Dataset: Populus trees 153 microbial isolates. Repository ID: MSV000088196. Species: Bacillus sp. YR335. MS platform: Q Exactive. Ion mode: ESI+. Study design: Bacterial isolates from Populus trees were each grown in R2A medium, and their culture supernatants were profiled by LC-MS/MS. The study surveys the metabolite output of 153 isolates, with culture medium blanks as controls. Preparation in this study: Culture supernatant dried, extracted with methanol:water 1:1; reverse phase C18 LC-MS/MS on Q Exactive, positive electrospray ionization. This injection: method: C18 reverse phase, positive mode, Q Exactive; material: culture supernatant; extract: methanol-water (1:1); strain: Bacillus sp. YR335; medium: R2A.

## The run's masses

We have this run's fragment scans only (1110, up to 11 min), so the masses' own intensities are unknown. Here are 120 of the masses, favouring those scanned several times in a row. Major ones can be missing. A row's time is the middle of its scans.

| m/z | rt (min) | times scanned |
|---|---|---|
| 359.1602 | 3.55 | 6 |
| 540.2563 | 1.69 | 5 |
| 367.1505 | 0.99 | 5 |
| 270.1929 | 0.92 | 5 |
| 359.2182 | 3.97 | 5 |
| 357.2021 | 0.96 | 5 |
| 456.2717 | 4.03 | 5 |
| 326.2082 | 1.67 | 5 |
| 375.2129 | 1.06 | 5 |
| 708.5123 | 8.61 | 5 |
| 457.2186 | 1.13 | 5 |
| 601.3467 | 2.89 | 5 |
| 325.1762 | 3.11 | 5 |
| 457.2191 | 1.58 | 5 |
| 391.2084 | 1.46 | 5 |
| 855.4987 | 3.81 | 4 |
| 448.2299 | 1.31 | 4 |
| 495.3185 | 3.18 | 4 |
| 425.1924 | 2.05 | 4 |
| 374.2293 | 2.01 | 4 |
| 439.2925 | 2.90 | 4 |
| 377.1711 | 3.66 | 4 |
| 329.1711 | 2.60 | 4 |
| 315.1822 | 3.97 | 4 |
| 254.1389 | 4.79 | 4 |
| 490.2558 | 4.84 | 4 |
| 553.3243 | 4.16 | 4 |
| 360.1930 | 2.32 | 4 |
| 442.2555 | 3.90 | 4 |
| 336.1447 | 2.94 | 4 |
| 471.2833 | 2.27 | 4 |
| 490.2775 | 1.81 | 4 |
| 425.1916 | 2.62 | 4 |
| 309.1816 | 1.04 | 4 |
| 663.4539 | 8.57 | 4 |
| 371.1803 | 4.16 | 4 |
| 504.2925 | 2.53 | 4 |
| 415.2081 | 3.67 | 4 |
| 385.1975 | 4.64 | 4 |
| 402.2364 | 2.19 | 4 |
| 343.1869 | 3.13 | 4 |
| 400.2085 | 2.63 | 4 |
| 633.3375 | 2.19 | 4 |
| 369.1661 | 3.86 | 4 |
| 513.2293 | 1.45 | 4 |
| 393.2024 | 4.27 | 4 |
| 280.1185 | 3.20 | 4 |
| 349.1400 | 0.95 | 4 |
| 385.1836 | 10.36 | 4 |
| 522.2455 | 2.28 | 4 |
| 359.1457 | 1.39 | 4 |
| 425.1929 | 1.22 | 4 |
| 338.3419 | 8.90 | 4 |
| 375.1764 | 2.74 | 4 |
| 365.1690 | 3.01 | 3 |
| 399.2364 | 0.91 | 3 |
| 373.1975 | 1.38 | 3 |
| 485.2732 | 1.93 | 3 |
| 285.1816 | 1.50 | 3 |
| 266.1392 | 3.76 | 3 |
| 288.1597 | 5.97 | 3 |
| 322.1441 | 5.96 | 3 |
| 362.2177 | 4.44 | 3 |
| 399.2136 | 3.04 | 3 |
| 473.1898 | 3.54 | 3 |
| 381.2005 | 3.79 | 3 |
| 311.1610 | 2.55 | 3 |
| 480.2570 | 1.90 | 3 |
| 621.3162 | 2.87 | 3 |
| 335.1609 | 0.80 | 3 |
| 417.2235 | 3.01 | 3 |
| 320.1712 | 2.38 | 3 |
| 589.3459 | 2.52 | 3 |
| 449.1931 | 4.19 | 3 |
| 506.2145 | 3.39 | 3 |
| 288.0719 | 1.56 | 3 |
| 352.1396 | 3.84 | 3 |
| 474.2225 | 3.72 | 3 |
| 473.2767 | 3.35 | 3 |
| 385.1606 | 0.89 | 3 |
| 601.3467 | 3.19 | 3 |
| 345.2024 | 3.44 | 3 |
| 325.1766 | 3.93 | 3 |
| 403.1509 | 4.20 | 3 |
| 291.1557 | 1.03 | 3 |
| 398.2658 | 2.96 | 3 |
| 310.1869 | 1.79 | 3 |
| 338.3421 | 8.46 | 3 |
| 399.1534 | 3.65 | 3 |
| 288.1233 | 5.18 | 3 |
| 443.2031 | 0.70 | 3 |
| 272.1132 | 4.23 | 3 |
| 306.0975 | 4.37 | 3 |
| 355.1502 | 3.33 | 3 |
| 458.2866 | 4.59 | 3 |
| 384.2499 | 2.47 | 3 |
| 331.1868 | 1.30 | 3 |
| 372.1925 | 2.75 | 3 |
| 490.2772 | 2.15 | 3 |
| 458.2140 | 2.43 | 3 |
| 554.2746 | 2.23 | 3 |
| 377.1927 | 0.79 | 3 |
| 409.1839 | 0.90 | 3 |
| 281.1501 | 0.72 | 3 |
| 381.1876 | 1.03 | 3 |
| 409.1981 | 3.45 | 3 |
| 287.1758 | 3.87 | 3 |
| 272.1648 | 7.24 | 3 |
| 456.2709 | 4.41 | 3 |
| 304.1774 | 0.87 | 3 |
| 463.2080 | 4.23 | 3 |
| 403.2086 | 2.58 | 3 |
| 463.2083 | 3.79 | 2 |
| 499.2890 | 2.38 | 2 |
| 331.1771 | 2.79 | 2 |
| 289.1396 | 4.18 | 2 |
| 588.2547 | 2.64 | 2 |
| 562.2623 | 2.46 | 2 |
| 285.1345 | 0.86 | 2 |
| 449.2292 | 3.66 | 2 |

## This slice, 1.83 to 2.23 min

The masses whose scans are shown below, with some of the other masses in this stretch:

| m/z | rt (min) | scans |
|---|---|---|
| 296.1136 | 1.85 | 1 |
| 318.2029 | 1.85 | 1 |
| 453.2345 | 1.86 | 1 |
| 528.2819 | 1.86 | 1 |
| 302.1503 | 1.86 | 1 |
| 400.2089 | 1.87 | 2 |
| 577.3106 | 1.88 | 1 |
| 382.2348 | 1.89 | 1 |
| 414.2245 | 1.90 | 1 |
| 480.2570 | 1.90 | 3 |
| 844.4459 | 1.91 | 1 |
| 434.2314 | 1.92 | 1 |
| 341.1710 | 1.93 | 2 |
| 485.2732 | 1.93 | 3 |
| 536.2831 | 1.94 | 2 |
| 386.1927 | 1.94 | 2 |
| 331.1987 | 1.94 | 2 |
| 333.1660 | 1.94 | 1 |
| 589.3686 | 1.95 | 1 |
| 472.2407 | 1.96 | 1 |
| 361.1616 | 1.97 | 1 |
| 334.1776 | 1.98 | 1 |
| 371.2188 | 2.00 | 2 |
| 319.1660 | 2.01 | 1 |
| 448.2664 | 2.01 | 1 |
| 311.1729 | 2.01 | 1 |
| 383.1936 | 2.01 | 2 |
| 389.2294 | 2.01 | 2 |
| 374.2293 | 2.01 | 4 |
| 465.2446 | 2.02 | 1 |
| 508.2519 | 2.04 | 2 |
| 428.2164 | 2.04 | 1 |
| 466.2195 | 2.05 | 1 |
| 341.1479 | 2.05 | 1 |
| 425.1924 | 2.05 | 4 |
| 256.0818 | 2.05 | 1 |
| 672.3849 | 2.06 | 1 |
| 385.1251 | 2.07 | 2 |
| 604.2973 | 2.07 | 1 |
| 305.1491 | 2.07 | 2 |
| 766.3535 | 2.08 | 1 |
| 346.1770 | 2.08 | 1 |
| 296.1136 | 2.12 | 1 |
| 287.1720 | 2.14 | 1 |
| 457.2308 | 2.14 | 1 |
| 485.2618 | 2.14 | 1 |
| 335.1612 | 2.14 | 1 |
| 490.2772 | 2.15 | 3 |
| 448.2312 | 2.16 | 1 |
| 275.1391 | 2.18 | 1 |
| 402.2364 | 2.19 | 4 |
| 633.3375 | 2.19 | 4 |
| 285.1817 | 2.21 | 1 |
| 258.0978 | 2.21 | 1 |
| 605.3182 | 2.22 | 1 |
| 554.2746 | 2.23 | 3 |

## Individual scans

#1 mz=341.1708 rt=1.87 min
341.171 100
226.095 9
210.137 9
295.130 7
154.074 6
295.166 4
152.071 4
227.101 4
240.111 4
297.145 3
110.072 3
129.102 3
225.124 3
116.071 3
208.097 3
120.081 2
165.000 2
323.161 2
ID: [M+H]+ of C16H24N2O6; a weak lead is Miridesap, O=C(O)C1CCCN1C(=O)CCCCC(=O)N1CCCC1C(=O)O or something close to it.
Candidates for C16H24N2O6 [M+H]+, with the chance of each: 0.10 Miridesap, O=C(O)C1CCCN1C(=O)CCCCC(=O)N1CCCC1C(=O)O | 0.90 something else

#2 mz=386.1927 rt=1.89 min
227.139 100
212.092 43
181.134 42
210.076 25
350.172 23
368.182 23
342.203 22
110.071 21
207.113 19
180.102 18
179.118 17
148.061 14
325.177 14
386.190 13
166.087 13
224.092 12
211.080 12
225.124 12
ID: C17H28N3O7+; most likely C17H27N3O7 as [M+H]+. No structure assigned.

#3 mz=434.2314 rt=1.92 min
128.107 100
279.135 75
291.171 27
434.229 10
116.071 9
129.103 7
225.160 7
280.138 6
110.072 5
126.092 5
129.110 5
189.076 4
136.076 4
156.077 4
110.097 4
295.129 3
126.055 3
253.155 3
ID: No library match. Formula: undetermined. Low-mass fragments fit 129.103 C6H13N2O+, 128.107 C7H14NO+, 126.092 C7H12NO+, 116.071 C5H10NO2+, 110.072 C5H8N3+.

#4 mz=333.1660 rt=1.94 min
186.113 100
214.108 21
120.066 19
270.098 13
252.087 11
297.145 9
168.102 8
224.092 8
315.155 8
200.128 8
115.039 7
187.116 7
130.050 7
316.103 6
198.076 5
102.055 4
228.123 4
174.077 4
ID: C14H25N2O7+; most likely C14H24N2O7 as [M+H]+. No structure assigned. Likely class: Carboxylic acids and derivatives.

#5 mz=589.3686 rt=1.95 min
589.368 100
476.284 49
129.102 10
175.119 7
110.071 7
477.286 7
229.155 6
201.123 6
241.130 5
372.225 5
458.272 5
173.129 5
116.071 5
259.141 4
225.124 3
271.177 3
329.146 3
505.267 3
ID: The ion is C25H49N8O8+.

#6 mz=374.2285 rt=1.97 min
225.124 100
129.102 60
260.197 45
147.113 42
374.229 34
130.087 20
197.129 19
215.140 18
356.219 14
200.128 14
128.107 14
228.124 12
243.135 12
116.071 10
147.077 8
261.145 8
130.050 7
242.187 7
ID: C17H32N3O6+; most likely C17H31N3O6 as [M+H]+. No structure assigned.

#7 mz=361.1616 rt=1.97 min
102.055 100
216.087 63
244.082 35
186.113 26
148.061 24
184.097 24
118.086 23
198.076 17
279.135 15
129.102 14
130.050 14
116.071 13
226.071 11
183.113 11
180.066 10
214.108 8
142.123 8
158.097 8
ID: C15H25N2O8+; most likely C15H24N2O8 as [M+H]+. No structure assigned.

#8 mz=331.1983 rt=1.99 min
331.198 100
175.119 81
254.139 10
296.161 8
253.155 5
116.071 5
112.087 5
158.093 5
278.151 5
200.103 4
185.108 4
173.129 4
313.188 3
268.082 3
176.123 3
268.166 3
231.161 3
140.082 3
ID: C14H27N4O5+; most likely C14H26N4O5 as [M+H]+. No structure assigned.

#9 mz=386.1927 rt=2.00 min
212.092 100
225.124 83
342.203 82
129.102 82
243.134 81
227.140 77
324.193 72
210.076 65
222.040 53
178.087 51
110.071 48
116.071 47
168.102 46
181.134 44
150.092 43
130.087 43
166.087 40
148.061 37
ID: C17H28N3O7+; most likely C17H27N3O7 as [M+H]+. No structure assigned.

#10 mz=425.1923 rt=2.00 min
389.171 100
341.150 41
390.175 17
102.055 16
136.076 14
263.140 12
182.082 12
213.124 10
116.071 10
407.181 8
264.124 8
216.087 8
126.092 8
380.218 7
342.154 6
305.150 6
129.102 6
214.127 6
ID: C20H29N2O8+; most likely C20H28N2O8 as [M+H]+. No structure assigned. Likely class: Carboxylic acids and derivatives.
Candidates for C20H28N2O8 [M+H]+, with the chance of each: 0.07 O=C(O)C(Cc1ccccc1)NC(=O)C1CCCN1CC(=O)C(O)C(O)C(O)CO (in silico) | 0.06 O=C(O)C(Cc1ccccc1)NC(=O)C1CCCN1CC1(O)OC(CO)C(O)C1O (in silico) | 0.87 something else

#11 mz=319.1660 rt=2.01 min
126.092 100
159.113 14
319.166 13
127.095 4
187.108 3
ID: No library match. Candidate ion formulas, none certain: C17H23N2O4+, score 0.45. Low-mass fragments fit 159.113 C7H15N2O2+, 126.092 C7H12NO+.

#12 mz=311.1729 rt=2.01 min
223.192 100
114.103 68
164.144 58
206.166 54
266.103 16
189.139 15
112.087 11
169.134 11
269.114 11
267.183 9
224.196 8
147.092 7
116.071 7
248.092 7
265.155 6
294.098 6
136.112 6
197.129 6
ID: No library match. Formula: undetermined. Low-mass fragments fit 169.134 C9H17N2O+, 164.144 C11H18N+, 147.092 C9H11N2+, 114.103 C5H12N3+, 112.087 C5H10N3+.

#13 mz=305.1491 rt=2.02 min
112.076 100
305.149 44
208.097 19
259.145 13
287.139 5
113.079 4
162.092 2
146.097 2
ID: The ion is C16H21N2O4+. May be an in-source fragment.

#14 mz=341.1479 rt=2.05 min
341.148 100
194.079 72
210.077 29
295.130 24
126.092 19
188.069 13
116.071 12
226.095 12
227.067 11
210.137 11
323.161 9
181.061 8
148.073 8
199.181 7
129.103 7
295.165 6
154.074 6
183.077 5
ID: Best ion formula, uncertain: C17H22N2NaO4+.

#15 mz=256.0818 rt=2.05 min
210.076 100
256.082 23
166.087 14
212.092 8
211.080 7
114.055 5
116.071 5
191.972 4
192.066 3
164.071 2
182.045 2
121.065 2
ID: C11H14NO6+; most likely C11H13NO6 as [M+H]+. No structure assigned. Likely class: Carboxylic acids and derivatives.

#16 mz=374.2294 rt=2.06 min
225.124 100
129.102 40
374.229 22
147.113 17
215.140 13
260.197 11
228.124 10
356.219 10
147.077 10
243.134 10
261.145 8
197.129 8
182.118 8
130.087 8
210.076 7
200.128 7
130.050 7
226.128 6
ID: C17H32N3O6+; most likely C17H31N3O6 as [M+H]+. No structure assigned.

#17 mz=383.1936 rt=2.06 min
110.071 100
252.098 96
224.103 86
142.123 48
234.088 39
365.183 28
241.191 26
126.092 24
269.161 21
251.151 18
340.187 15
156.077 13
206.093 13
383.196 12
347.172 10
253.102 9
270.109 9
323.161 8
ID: C17H27N4O6+; most likely C17H26N4O6 as [M+H]+. No structure assigned.

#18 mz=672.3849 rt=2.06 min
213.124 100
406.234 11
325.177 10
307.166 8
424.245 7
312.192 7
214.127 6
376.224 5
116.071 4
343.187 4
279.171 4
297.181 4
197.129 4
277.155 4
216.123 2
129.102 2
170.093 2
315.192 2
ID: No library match. Candidate ion formulas, none certain: C36H54N3O9+, score 0.18.

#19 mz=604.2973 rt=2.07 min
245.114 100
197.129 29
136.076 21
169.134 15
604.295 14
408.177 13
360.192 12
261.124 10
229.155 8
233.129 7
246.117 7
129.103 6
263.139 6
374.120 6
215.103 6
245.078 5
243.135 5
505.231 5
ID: C29H42N5O9+; most likely C29H41N5O9 as [M+H]+. No structure assigned. Likely class: Polypeptides.
Candidates for C29H41N5O9 [M+H]+, with the chance of each: 0.22 CC(C)C(N)C(=O)N1CCCC1C(=O)NC(Cc1ccc(O)cc1)C(=O)N1CCCC1C(=O)NC(CCC(=O)O)C(=O)O (in silico) | 0.78 something else

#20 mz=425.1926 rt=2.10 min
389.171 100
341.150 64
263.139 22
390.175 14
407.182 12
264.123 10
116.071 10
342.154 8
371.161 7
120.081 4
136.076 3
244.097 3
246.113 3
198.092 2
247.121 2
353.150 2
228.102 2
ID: C20H29N2O8+; most likely C20H28N2O8 as [M+H]+. No structure assigned. Likely class: Carboxylic acids and derivatives.
Candidates for C20H28N2O8 [M+H]+, with the chance of each: 0.16 O=C(CNC(Cc1ccccc1)C(=O)N1CCCC1C(=O)O)C(O)C(O)C(O)CO (in silico) | 0.03 O=C(O)C1CCCN1C(=O)C(Cc1ccccc1)NCC1(O)OC(CO)C(O)C1O (in silico) | 0.81 something else

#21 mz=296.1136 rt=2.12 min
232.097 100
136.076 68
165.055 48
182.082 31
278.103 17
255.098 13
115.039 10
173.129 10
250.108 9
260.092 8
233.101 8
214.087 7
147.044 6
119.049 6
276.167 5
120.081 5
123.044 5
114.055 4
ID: C14H18NO6+; most likely C14H17NO6 as [M+H]+. No structure assigned. Likely class: Carboxylic acids and derivatives.
Candidates for C14H17NO6 [M+H]+, with the chance of each: 0.18 CC(CC(=O)O)C(=O)NC(Cc1ccc(O)cc1)C(=O)O | 0.12 O=C(O)CCCC(=O)NC(Cc1ccc(O)cc1)C(=O)O (in silico) | 0.70 something else

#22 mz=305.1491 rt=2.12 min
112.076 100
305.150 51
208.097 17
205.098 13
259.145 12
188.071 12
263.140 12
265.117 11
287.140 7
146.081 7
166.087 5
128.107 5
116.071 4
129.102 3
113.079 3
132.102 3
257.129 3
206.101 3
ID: Best ion formula, uncertain: C16H21N2O4+.

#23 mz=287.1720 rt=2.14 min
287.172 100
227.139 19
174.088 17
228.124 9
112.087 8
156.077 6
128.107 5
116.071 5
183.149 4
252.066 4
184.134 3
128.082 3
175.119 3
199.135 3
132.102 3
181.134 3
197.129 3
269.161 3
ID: C12H23N4O4+; most likely C12H22N4O4 as [M+H]+. No structure assigned. Likely class: Carboxylic acids and derivatives.

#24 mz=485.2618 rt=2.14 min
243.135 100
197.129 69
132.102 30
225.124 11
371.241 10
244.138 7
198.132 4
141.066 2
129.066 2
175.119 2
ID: The ion is C22H37N4O8+.

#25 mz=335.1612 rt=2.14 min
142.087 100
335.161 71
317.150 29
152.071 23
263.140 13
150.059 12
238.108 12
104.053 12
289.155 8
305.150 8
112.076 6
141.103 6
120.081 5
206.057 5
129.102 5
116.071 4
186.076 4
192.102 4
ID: C17H23N2O5+; most likely C17H22N2O5 as [M+H]+. No structure assigned. Likely class: Carboxylic acids and derivatives.

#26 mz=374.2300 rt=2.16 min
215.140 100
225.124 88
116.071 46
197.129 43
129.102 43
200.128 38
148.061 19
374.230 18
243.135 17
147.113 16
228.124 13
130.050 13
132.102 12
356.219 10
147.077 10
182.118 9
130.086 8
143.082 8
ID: C17H32N3O6+; most likely C17H31N3O6 as [M+H]+. No structure assigned.

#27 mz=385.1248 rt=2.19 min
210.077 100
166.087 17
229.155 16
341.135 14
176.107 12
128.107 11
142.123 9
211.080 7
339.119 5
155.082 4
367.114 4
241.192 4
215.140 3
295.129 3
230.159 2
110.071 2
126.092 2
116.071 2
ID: C16H21N2O9+; most likely C16H20N2O9 as [M+H]+. No structure assigned.

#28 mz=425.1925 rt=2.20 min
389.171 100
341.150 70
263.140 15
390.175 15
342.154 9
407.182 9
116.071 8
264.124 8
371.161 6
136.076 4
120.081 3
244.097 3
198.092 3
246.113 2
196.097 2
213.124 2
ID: C20H29N2O8+; most likely C20H28N2O8 as [M+H]+. No structure assigned. Likely class: Carboxylic acids and derivatives.
Candidates for C20H28N2O8 [M+H]+, with the chance of each: 0.16 O=C(CNC(Cc1ccccc1)C(=O)N1CCCC1C(=O)O)C(O)C(O)C(O)CO (in silico) | 0.03 O=C(O)C1CCCN1C(=O)C(Cc1ccccc1)NCC1(O)OC(CO)C(O)C1O (in silico) | 0.81 something else

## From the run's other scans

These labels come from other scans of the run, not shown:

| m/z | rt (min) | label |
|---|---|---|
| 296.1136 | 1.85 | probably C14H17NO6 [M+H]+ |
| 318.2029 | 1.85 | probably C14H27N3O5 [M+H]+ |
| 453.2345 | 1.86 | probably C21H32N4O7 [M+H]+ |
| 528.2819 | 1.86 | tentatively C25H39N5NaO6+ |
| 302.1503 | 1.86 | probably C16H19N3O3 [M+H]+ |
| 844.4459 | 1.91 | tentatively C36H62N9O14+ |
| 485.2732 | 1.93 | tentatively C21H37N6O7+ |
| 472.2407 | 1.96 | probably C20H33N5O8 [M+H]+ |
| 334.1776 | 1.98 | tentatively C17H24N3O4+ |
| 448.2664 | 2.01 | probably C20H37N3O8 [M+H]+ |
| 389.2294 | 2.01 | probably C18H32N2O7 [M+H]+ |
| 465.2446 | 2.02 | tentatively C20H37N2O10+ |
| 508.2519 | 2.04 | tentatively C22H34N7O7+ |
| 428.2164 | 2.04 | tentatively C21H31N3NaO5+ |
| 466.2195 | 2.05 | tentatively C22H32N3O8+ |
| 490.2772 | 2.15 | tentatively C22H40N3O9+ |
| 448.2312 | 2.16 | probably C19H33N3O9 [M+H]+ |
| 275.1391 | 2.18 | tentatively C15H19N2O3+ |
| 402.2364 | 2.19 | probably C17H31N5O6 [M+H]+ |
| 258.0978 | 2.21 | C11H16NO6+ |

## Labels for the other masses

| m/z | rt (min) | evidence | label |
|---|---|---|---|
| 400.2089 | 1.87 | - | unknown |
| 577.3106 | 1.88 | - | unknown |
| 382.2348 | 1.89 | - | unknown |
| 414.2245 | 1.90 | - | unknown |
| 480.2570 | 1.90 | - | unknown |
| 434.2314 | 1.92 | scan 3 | unknown |
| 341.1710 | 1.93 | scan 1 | tentatively Miridesap or an isomer, C16H24N2O6 [M+H]+ |
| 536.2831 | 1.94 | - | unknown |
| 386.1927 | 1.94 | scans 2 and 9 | probably C17H27N3O7 [M+H]+ |
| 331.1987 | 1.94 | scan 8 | probably C14H26N4O5 [M+H]+ |
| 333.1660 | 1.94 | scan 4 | probably C14H24N2O7 [M+H]+ |
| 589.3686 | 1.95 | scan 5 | C25H49N8O8+ |
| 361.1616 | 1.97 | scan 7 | probably C15H24N2O8 [M+H]+ |
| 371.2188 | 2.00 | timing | probably [M+H-H2O]+ of the molecule that gives 389.2294 (C18H32N2O7) |
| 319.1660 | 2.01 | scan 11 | unknown |
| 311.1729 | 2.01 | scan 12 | unknown |
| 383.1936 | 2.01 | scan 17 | probably C17H26N4O6 [M+H]+ |
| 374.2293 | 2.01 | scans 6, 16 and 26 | probably C17H31N3O6 [M+H]+ |
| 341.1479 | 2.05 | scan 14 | tentatively C17H22N2NaO4+ |
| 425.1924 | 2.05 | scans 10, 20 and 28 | probably C20H28N2O8 [M+H]+ |
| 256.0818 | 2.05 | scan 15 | probably C11H13NO6 [M+H]+ |
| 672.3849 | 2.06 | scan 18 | unknown |
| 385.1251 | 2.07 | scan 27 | probably C16H20N2O9 [M+H]+ |
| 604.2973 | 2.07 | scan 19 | probably C29H41N5O9 [M+H]+ |
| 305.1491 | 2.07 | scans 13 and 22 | C16H21N2O4+ |
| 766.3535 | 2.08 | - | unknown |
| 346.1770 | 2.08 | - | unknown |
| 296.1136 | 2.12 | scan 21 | probably C14H17NO6 [M+H]+ |
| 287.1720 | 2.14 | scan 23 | probably C12H22N4O4 [M+H]+ |
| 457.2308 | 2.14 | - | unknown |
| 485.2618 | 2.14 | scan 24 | C22H37N4O8+ |
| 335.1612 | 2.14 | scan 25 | probably C17H22N2O5 [M+H]+ |
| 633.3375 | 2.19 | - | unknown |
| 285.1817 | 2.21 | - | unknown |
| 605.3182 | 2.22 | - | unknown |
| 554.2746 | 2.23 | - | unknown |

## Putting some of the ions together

- At 2.01 min, 2 masses probably come from one molecule, C18H32N2O7: 389.2294 [M+H]+ and 371.2188 [M+H-H2O]+.